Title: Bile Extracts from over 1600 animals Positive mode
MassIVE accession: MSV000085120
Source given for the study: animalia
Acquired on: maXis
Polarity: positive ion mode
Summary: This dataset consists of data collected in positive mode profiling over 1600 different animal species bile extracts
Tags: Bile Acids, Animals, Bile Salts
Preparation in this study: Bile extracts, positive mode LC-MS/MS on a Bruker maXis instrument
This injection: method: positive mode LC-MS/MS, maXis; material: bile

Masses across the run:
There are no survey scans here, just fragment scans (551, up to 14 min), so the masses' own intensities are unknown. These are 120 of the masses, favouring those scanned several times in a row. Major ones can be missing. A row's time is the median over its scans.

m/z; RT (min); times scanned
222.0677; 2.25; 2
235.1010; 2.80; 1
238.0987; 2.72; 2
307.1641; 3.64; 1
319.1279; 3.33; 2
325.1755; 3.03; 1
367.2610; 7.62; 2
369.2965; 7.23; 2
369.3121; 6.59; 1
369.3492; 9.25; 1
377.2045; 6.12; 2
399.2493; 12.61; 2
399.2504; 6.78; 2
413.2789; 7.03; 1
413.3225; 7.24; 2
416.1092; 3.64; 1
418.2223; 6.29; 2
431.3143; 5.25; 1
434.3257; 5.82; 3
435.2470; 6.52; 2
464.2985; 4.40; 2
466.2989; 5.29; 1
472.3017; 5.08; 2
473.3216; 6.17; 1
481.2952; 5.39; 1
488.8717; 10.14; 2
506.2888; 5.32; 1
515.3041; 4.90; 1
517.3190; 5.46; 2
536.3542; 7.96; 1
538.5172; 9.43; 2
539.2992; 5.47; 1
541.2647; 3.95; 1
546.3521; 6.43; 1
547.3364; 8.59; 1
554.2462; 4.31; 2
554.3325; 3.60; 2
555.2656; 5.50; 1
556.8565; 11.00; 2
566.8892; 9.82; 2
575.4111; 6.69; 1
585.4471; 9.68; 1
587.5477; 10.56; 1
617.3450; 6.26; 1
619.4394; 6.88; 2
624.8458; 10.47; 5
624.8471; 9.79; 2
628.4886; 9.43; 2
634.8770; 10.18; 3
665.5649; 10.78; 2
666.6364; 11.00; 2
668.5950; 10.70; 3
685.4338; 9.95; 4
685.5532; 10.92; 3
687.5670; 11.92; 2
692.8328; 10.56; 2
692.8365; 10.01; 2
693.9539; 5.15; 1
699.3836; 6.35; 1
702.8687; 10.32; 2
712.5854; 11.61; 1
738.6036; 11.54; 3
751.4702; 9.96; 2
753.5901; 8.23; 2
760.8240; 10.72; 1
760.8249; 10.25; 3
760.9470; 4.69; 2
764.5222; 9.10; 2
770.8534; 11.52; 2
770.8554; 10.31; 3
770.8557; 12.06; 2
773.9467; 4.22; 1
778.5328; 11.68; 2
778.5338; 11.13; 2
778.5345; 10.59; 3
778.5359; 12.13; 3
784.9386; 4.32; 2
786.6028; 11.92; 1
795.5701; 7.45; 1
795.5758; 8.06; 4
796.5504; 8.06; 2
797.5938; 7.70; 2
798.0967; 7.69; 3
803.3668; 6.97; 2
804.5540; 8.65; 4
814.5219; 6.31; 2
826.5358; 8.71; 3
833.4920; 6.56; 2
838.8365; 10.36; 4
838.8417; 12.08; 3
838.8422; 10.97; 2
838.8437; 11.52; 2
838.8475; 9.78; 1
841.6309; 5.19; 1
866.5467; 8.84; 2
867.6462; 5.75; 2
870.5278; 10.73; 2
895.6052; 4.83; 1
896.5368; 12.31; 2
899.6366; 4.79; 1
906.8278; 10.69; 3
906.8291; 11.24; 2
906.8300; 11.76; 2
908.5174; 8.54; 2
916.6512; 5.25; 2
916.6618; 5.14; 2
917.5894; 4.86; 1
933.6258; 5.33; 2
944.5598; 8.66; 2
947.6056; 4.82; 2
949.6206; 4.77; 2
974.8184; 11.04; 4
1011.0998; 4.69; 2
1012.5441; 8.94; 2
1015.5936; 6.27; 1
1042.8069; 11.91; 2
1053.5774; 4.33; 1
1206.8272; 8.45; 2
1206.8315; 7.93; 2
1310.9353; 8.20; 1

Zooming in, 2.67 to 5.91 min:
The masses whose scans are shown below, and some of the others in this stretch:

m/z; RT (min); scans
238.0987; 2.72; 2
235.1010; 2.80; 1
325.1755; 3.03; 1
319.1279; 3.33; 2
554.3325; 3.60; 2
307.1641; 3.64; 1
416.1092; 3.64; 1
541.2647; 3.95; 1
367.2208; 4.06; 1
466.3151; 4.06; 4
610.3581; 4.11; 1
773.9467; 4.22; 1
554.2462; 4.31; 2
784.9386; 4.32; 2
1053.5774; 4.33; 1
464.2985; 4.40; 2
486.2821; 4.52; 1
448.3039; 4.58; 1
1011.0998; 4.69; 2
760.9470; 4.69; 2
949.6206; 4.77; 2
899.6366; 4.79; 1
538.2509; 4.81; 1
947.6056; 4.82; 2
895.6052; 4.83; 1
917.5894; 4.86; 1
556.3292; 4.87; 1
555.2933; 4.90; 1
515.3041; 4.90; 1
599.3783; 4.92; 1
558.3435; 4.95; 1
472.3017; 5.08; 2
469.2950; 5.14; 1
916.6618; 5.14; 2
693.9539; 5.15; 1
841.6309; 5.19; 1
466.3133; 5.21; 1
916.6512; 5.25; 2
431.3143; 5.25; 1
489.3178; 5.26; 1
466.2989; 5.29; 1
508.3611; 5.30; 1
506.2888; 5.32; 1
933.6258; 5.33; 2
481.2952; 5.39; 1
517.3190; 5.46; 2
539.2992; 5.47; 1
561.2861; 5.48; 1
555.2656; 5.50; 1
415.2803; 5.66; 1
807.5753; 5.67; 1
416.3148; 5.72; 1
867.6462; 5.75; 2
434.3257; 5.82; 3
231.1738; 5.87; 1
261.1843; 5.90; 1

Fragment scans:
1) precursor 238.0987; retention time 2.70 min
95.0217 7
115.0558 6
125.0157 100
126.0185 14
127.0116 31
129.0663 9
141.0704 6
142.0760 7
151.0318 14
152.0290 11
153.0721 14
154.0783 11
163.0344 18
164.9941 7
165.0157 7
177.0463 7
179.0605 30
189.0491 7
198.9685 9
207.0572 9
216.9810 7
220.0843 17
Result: Composition C13H17ClNO+; not identified further. This scan alone may not settle the call.
Peaks:
  125.0157 C7H6Cl+
  141.0704 C11H9+
  151.0318 C9H8Cl+ loss of C4H9NO
  177.0463 C11H10Cl+ loss of C2H7NO
  179.0605 C11H12Cl+ loss of C2H5NO
  207.0572 C12H12ClO+ loss of CH5N

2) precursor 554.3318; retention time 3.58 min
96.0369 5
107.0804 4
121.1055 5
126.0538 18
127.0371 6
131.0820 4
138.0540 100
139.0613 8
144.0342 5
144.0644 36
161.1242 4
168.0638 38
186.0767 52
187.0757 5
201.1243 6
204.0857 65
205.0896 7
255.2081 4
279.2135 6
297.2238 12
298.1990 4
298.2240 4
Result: C29H48NO9+; most likely C29H47NO9 as [M+H]+. No structure assigned.
Peaks:
  126.0538 C6H8NO2+
  127.0371 C6H7O3+
  138.0540 C7H8NO2+
  144.0644 C6H10NO3+
  168.0638 C8H10NO3+
  186.0767 C8H12NO4+
  187.0757 C12H11O2+
  204.0857 C8H14NO5+
  279.2135 C14H31O5+

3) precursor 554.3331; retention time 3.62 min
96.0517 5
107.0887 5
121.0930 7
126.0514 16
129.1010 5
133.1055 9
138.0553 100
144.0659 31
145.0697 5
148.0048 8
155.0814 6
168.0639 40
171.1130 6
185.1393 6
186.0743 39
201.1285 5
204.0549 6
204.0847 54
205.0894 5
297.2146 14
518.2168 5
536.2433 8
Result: C29H48NO9+; most likely C29H47NO9 as [M+H]+. No structure assigned.
Peaks:
  138.0553 C7H8NO2+
  144.0659 C6H10NO3+
  168.0639 C8H10NO3+
  186.0743 C8H12NO4+
  201.1285 C14H17O+
  204.0847 C8H14NO5+

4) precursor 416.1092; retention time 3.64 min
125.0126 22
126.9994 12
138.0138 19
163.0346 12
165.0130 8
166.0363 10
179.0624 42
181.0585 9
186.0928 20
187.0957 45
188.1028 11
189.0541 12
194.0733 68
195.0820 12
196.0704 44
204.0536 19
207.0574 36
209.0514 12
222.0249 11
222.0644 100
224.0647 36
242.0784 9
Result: C18H23ClNO8+; most likely C18H22ClNO8 as [M+H]+. No structure assigned. This scan alone may not settle the call.
Peaks:
  179.0624 C11H12Cl+
  187.0957 C9H15O4+
  189.0541 C11H9O3+
  194.0733 C11H13ClN+
  207.0574 C12H12ClO+
  222.0249 C6H8NO8+
  242.0784 C8H17ClNO5+
Chance of each structure for C18H22ClNO8 [M+H]+:
  O=C(O)C1OC(ONC2(c3ccccc3Cl)CCCCC2=O)C(O)C(O)C1O (in silico): 0.17
  other: 0.83

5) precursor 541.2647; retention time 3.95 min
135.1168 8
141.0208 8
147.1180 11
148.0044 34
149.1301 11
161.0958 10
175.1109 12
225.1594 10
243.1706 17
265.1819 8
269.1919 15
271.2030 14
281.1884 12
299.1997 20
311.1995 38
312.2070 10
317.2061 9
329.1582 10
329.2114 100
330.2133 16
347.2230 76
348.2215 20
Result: Tentatively CC12CCC(OC3OC(C(=O)O)C(O)C(O)C3O)CC1CCC1C2C(=O)CC2(C)C1CCC2(O)C(=O)CO or a related isomer (C27H40O11, [M+H]+). Likely class: Steroids and steroid derivatives.
Peaks:
  135.1168 C10H15+
  161.0958 C11H13O+
  175.1109 C12H15O+
  271.2030 C19H27O+
  281.1884 C20H25O+
  299.1997 C20H27O2+
  311.1995 C21H27O2+
  329.1582 C16H25O7+
  329.2114 C21H29O3+
  347.2230 C21H31O4+
Chance of each structure for C27H40O11 [M+H]+:
  CC12CCC(OC3OC(C(=O)O)C(O)C(O)C3O)CC1CCC1C2C(=O)CC2(C)C1CCC2(O)C(=O)CO: 0.33
  CC12CCC(O)CC1CCC1C2C(=O)CC2(C)C1CCC2(O)C(=O)COC1OC(C(=O)O)C(O)C(O)C1O: 0.23
  other: 0.44

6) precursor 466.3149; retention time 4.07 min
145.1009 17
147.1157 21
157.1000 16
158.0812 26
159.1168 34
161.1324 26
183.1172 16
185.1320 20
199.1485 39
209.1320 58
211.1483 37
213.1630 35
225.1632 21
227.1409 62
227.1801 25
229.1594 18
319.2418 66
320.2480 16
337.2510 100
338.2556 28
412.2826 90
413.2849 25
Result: Composition C26H44NO6+; not identified further. This scan alone may not settle the call.
Peaks:
  145.1009 C11H13+
  147.1157 C11H15+
  157.1000 C12H13+
  158.0812 C7H12NO3+
  159.1168 C12H15+
  161.1324 C12H17+
  183.1172 C14H15+
  185.1320 C14H17+
  199.1485 C15H19+
  209.1320 C16H17+
  211.1483 C16H19+
  213.1630 C16H21+
  225.1632 C17H21+
  227.1409 C16H19O+
  227.1801 C17H23+
  229.1594 C16H21O+
  319.2418 C24H31+
  337.2510 C24H33O+
  412.2826 C26H38NO3+ loss of 3 H2O

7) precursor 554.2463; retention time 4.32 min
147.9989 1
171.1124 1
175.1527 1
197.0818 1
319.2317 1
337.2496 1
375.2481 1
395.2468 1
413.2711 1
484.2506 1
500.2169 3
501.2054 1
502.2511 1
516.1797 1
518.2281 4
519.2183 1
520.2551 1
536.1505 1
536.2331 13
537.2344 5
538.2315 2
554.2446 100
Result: Tentative composition C29H36N3O8+. This scan alone may not settle the call.
Peaks:
  171.1124 C8H15N2O2+
  197.0818 C10H13O4+
  395.2468 C28H31N2+
  500.2169 C29H30N3O5+ loss of 3 H2O
  501.2054 C29H29N2O6+ loss of 2 H2O + NH3
  518.2281 C29H32N3O6+ loss of 2 H2O
  536.2331 C29H34N3O7+ loss of H2O
  554.2446 C29H36N3O8+ (precursor)

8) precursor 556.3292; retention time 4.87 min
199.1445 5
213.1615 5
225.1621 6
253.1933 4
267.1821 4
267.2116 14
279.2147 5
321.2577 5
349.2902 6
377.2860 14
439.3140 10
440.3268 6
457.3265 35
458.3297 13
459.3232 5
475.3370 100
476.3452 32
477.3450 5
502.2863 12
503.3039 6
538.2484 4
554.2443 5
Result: Tentatively CC(CCC(O)C(C)C(=O)NCCS(=O)(=O)O)C1CCC2C3C(O)CC4CC(O)CCC4(C)C3CC(O)C12C or a related isomer (C29H51NO8S, [M+H-H2O]+). Likely class: Steroids and steroid derivatives. This scan alone may not settle the call.
Peaks:
  213.1615 C16H21+
  225.1621 C17H21+
  253.1933 C19H25+
  321.2577 C21H37S+
  457.3265 C29H45O4+
  475.3370 C29H47O5+ loss of H3NO2S
  502.2863 C25H44NO7S+ loss of C4H6
  503.3039 C26H47O7S+ loss of C3H3N

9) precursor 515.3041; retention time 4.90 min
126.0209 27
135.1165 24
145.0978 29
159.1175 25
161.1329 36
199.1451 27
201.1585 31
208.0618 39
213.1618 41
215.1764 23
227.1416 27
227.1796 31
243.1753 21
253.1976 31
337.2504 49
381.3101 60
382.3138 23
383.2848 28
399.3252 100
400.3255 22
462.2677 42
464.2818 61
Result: [M+H-H2O]+ of C27H48O8S; probably 5b-Cyprinol sulfate, CC(CCCC(CO)COS(=O)(=O)O)C1CCC2C3C(O)CC4CC(O)CCC4(C)C3CC(O)C12C or a near isomer. Likely class: Steroids and steroid derivatives.
Peaks:
  135.1165 C10H15+
  159.1175 C12H15+
  161.1329 C12H17+
  213.1618 C16H21+
  227.1416 C16H19O+
  227.1796 C17H23+
  253.1976 C16H29S+
  337.2504 C24H33O+
  399.3252 C24H47O2S+

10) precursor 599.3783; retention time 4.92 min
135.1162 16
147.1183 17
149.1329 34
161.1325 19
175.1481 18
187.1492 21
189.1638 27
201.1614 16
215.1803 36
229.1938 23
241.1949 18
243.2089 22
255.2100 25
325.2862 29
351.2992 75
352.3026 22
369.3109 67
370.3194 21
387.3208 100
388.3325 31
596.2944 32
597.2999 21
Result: C32H55O10+; most likely C32H54O10 as [M+H]+. No structure assigned.
Peaks:
  135.1162 C10H15+
  149.1329 C11H17+
  161.1325 C12H17+
  175.1481 C13H19+
  187.1492 C14H19+
  189.1638 C14H21+
  201.1614 C15H21+
  215.1803 C16H23+
  229.1938 C17H25+
  241.1949 C18H25+
  243.2089 C18H27+
  255.2100 C19H27+
  325.2862 C24H37+
  369.3109 C26H41O+
  387.3208 C26H43O2+

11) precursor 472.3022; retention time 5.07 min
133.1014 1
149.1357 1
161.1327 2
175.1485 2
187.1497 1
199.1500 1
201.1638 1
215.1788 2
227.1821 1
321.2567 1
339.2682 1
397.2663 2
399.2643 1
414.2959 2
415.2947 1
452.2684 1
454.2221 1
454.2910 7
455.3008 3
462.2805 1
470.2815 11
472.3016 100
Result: Tentative composition C26H43NNaO5+.
Peaks:
  133.1014 C10H13+
  161.1327 C12H17+
  175.1485 C13H19+
  201.1638 C15H21+
  215.1788 C16H23+
  339.2682 C24H35O+
  397.2663 C24H38NaO3+ loss of C2H5NO2
  454.2910 C26H41NNaO4+ loss of H2O
  472.3016 C26H43NNaO5+ (precursor)
Chance of each structure for C26H43NO5 [M+Na]+:
  glycodeoxycholic acid, CC(CCC(=O)NCC(=O)O)C1CCC2C3CCC4CC(O)CCC4(C)C3CC(O)C12C: 0.23
  Glycohyodeoxycholic acid, CC(CCC(=O)NCC(=O)O)C1CCC2C3CC(O)C4CC(O)CCC4(C)C3CCC12C: 0.05
  other: 0.72

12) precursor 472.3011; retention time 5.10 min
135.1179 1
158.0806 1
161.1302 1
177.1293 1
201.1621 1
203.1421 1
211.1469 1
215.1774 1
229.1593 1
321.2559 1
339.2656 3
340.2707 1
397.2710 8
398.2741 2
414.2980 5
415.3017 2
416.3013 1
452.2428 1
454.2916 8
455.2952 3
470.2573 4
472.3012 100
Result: Tentatively glycodeoxycholic acid, CC(CCC(=O)NCC(=O)O)C1CCC2C3CCC4CC(O)CCC4(C)C3CC(O)C12C (C26H43NO5, [M+Na]+).
Peaks:
  135.1179 C10H15+
  158.0806 C7H12NO3+
  203.1421 C14H19O+
  229.1593 C16H21O+
  397.2710 C24H38NaO3+ loss of C2H5NO2
  454.2916 C26H41NNaO4+ loss of H2O
  472.3012 C26H43NNaO5+ (precursor)
Chance of each structure for C26H43NO5 [M+Na]+:
  glycodeoxycholic acid, CC(CCC(=O)NCC(=O)O)C1CCC2C3CCC4CC(O)CCC4(C)C3CC(O)C12C: 0.62
  CC(CCC(=O)NCC(=O)O)C1CCC2C3C(O)CC4CCCCC4(C)C3CC(O)C12C (in silico): 0.03
  other: 0.35

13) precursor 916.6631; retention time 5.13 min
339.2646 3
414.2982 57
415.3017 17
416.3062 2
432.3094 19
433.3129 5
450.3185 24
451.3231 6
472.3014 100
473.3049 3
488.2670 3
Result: Comes out with scan 12, and the two masses fit one molecule, C26H43NO5, as [M+Na]+ there and [2M+NH4]+ here. So this ion is probably C52H90N3O10+.

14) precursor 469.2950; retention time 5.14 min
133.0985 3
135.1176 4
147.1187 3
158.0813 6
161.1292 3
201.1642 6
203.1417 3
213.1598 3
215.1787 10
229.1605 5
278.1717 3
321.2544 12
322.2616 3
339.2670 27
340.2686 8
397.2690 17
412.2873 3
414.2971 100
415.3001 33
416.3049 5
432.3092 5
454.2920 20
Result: Tentative composition C27H42NaO5+. This ion alone may not settle the call. Some main peaks are unassigned, so the spectrum may be mixed.

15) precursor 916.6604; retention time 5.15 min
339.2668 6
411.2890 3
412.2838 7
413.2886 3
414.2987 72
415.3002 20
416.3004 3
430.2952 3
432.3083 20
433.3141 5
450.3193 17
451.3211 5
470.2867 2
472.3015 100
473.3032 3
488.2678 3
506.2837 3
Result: Comes out with scan 12, and the two masses fit one molecule, C26H43NO5, as [M+Na]+ there and [2M+NH4]+ here. The ion is then C52H90N3O10+.
Peaks:
  339.2668 C24H35O+
  412.2838 C26H38NO3+

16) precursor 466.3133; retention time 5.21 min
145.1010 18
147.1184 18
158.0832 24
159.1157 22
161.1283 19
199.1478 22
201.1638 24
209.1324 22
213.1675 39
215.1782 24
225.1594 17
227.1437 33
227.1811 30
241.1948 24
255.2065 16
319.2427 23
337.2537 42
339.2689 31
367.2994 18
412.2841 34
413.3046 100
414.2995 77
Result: Composition C26H44NO6+; not identified further. Likely class: Steroids and steroid derivatives.
Peaks:
  145.1010 C11H13+
  159.1157 C12H15+
  199.1478 C15H19+
  201.1638 C15H21+
  209.1324 C16H17+
  215.1782 C16H23+
  227.1437 C16H19O+
  241.1948 C18H25+
  319.2427 C24H31+
  337.2537 C24H33O+
  339.2689 C24H35O+
  412.2841 C26H38NO3+ loss of 3 H2O

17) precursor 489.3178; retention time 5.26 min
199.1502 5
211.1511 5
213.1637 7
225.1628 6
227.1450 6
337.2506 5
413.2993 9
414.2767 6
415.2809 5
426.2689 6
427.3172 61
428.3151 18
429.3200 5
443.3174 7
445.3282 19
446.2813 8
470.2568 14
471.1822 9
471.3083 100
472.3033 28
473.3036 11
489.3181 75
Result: C27H46NaO6+; most likely C27H46O6 as [M+Na]+. No structure assigned.
Peaks:
  213.1637 C16H21+
  413.2993 C25H42NaO3+ loss of C2H4O3
  427.3172 C26H44NaO3+ loss of CH2O3
  445.3282 C26H46NaO4+ loss of CO2
  471.3083 C27H44NaO5+ loss of H2O
  489.3181 C27H46NaO6+ (precursor)
Chance of each structure for C27H46O6 [M+Na]+:
  CC(CCC(O)C(C)C(=O)O)C1CCC2C3C(O)CC4CC(O)CCC4(C)C3CC(O)C12C: 0.07
  CC(CCCC(C)(O)C(=O)O)C1CCC2C3C(O)CC4CC(O)CCC4(C)C3CC(O)C12C: 0.05
  other: 0.88

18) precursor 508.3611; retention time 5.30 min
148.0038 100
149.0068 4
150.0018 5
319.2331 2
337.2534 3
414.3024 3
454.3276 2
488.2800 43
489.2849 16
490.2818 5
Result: Tentative composition C29H50NO6+. This scan alone may not settle the call.
Peaks:
  150.0018 C3H4NO6+

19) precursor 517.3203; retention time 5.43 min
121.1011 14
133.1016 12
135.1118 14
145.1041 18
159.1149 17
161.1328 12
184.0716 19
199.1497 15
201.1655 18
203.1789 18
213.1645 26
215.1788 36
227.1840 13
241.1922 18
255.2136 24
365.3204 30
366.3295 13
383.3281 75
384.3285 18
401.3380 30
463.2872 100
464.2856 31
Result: C27H49O7S+; most likely C27H48O7S as [M+H]+. No structure assigned. This scan alone may not settle the call.
Peaks:
  121.1011 C9H13+
  133.1016 C10H13+
  145.1041 C8H17S+
  159.1149 C12H15+
  161.1328 C12H17+
  199.1497 C12H23S+
  201.1655 C12H25S+
  203.1789 C15H23+
  215.1788 C16H23+
  227.1840 C14H27S+
  241.1922 C18H25+
  255.2136 C16H31S+
  365.3204 C24H45S+
  463.2872 C27H43O4S+ loss of 3 H2O

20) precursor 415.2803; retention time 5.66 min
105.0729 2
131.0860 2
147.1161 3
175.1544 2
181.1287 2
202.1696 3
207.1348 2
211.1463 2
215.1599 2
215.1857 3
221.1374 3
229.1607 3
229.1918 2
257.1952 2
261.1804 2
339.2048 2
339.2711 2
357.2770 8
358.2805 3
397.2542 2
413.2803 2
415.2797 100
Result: Tentatively ChenoDeoxyCholic acid, CC(CCC(=O)O)C1CCC2C3C(O)CC4CC(O)CCC4(C)C3CCC12C or a related isomer (C24H40O4, [M+Na]+).

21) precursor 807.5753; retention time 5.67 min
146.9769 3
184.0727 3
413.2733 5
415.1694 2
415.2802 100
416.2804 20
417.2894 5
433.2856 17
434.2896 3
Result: Elutes with scan 20, and the two masses fit one molecule, C24H40O4, as [M+Na]+ there and [2M+Na]+ here. The ion is then C48H80NaO8+.

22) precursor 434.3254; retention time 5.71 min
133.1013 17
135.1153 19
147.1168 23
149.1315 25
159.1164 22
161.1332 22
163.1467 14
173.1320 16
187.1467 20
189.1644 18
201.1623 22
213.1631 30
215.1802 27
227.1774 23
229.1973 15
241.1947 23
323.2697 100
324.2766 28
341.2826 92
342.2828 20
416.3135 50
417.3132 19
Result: Level 3: C26H43NO4 | [M+H]+ | Glycolithocholic acid or isomer | CC(CCC(=O)NCC(=O)O)C1CCC2C3CCC4CC(O)CCC4(C)C3CCC12C.
Peaks:
  133.1013 C10H13+
  135.1153 C10H15+
  147.1168 C11H15+
  149.1315 C11H17+
  159.1164 C12H15+
  161.1332 C12H17+
  163.1467 C12H19+
  173.1320 C13H17+
  187.1467 C14H19+
  189.1644 C14H21+
  201.1623 C15H21+
  213.1631 C16H21+
  215.1802 C16H23+
  227.1774 C17H23+
  241.1947 C18H25+
  323.2697 C24H35+
  341.2826 C24H37O+ loss of C2H7NO3
  416.3135 C26H42NO3+ loss of H2O

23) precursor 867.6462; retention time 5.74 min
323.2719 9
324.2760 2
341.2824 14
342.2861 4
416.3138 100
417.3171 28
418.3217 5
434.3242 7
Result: Composition C52H87N2O8+; not identified further.
Peaks:
  323.2719 C24H35+
  341.2824 C24H37O+
  416.3138 C26H42NO3+
  434.3242 C26H44NO4+

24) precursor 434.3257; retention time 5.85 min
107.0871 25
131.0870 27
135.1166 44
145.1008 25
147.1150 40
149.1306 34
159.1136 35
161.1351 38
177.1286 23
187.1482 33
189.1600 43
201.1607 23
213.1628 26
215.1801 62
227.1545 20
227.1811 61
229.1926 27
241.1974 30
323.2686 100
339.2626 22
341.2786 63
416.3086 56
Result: Composition C26H44NO4+; not identified further. This ion alone may not settle the call. Some main peaks are unassigned, so the spectrum may be mixed.

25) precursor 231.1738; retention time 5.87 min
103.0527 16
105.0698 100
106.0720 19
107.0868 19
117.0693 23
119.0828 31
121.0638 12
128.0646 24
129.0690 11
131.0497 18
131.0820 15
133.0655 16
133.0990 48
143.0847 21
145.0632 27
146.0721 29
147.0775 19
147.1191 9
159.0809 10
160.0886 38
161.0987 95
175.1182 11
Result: Tentative composition C16H23O+. This scan alone may not settle the call.
Peaks:
  103.0527 C8H7+
  105.0698 C8H9+
  107.0868 C8H11+
  117.0693 C9H9+
  121.0638 C8H9O+
  131.0497 C9H7O+
  133.0655 C9H9O+ loss of C7H14
  143.0847 C11H11+ loss of C5H12O
  145.0632 C10H9O+ loss of C6H14
  159.0809 C11H11O+ loss of C5H12

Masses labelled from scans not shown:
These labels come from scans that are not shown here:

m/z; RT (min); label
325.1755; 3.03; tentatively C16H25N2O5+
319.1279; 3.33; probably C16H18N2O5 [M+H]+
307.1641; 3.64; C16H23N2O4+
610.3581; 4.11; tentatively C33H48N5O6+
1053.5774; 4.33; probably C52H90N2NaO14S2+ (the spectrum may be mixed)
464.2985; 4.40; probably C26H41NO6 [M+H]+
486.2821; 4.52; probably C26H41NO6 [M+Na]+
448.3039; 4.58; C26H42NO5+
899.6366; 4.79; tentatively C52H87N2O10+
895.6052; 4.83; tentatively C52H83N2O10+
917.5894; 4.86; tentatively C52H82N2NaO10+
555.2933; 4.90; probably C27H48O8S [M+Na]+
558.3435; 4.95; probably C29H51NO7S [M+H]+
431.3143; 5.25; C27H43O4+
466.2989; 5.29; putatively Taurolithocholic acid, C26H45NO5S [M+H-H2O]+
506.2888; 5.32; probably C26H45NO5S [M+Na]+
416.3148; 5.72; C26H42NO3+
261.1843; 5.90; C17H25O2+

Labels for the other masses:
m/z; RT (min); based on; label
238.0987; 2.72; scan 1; probably C13H17ClNO+
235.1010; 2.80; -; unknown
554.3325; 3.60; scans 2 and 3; probably C29H47NO9 [M+H]+
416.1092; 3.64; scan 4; probably C18H22ClNO8 [M+H]+
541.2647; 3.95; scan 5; tentatively CC12CCC(OC3OC(C(=O)O)C(O)C(O)C3O)CC1CCC1C2C(=O)CC2(C)C1CCC2(O)C(=O)CO or an isomer, C27H40O11 [M+H]+
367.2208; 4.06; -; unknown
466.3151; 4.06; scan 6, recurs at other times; probably C26H44NO6+ (perhaps background, or a peak's tail)
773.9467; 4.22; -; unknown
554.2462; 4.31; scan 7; tentatively C29H36N3O8+
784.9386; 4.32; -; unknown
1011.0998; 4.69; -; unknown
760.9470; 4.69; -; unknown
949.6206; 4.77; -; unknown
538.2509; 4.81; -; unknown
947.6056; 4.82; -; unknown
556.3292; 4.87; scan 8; tentatively CC(CCC(O)C(C)C(=O)NCCS(=O)(=O)O)C1CCC2C3C(O)CC4CC(O)CCC4(C)C3CC(O)C12C or an isomer, C29H51NO8S [M+H-H2O]+
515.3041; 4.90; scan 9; likely 5b-Cyprinol sulfate or an isomer, C27H48O8S [M+H-H2O]+
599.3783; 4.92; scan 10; probably C32H54O10 [M+H]+
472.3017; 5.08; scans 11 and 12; tentatively glycodeoxycholic acid, C26H43NO5 [M+Na]+
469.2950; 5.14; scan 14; tentatively C27H42NaO5+ (the spectrum may be mixed)
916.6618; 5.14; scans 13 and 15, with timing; probably [2M+NH4]+ of the molecule that gives 472.3017 (tentatively glycodeoxycholic acid)
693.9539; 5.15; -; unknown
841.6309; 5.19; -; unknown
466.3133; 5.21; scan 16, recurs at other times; C26H44NO6+ (perhaps background, or a peak's tail)
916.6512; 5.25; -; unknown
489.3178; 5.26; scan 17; probably C27H46O6 [M+Na]+
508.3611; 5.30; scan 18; tentatively C29H50NO6+
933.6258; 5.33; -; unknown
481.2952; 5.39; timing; probably [M+H-2H2O]+ of the molecule that gives 517.3190 (C27H48O7S)
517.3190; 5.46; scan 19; probably C27H48O7S [M+H]+
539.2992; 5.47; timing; probably [M+Na]+ of the molecule that gives 517.3190 (C27H48O7S)
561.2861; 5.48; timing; probably [M+2Na-H]+ of the molecule that gives 517.3190 (C27H48O7S)
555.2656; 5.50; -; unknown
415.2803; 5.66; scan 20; tentatively ChenoDeoxyCholic acid or an isomer, C24H40O4 [M+Na]+
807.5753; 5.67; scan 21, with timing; probably [2M+Na]+ of the molecule that gives 415.2803 (tentatively ChenoDeoxyCholic acid or an isomer)
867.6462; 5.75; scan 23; C52H87N2O8+
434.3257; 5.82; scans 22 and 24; tentatively Glycolithocholic acid or an isomer, C26H43NO4 [M+H]+
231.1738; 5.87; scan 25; tentatively C16H23O+

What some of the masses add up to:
- At 5.08 min, 2 masses probably come from one molecule, tentatively glycodeoxycholic acid (C26H43NO5): 472.3017 [M+Na]+ and 916.6618 [2M+NH4]+.
- At 5.46 min, 4 masses probably come from one molecule, C27H48O7S: 517.3190 [M+H]+, 539.2992 [M+Na]+, 481.2952 [M+H-2H2O]+ and 561.2861 [M+2Na-H]+.
- At 5.66 min, 2 masses probably come from one molecule, tentatively ChenoDeoxyCholic acid or an isomer (C24H40O4): 415.2803 [M+Na]+ and 807.5753 [2M+Na]+.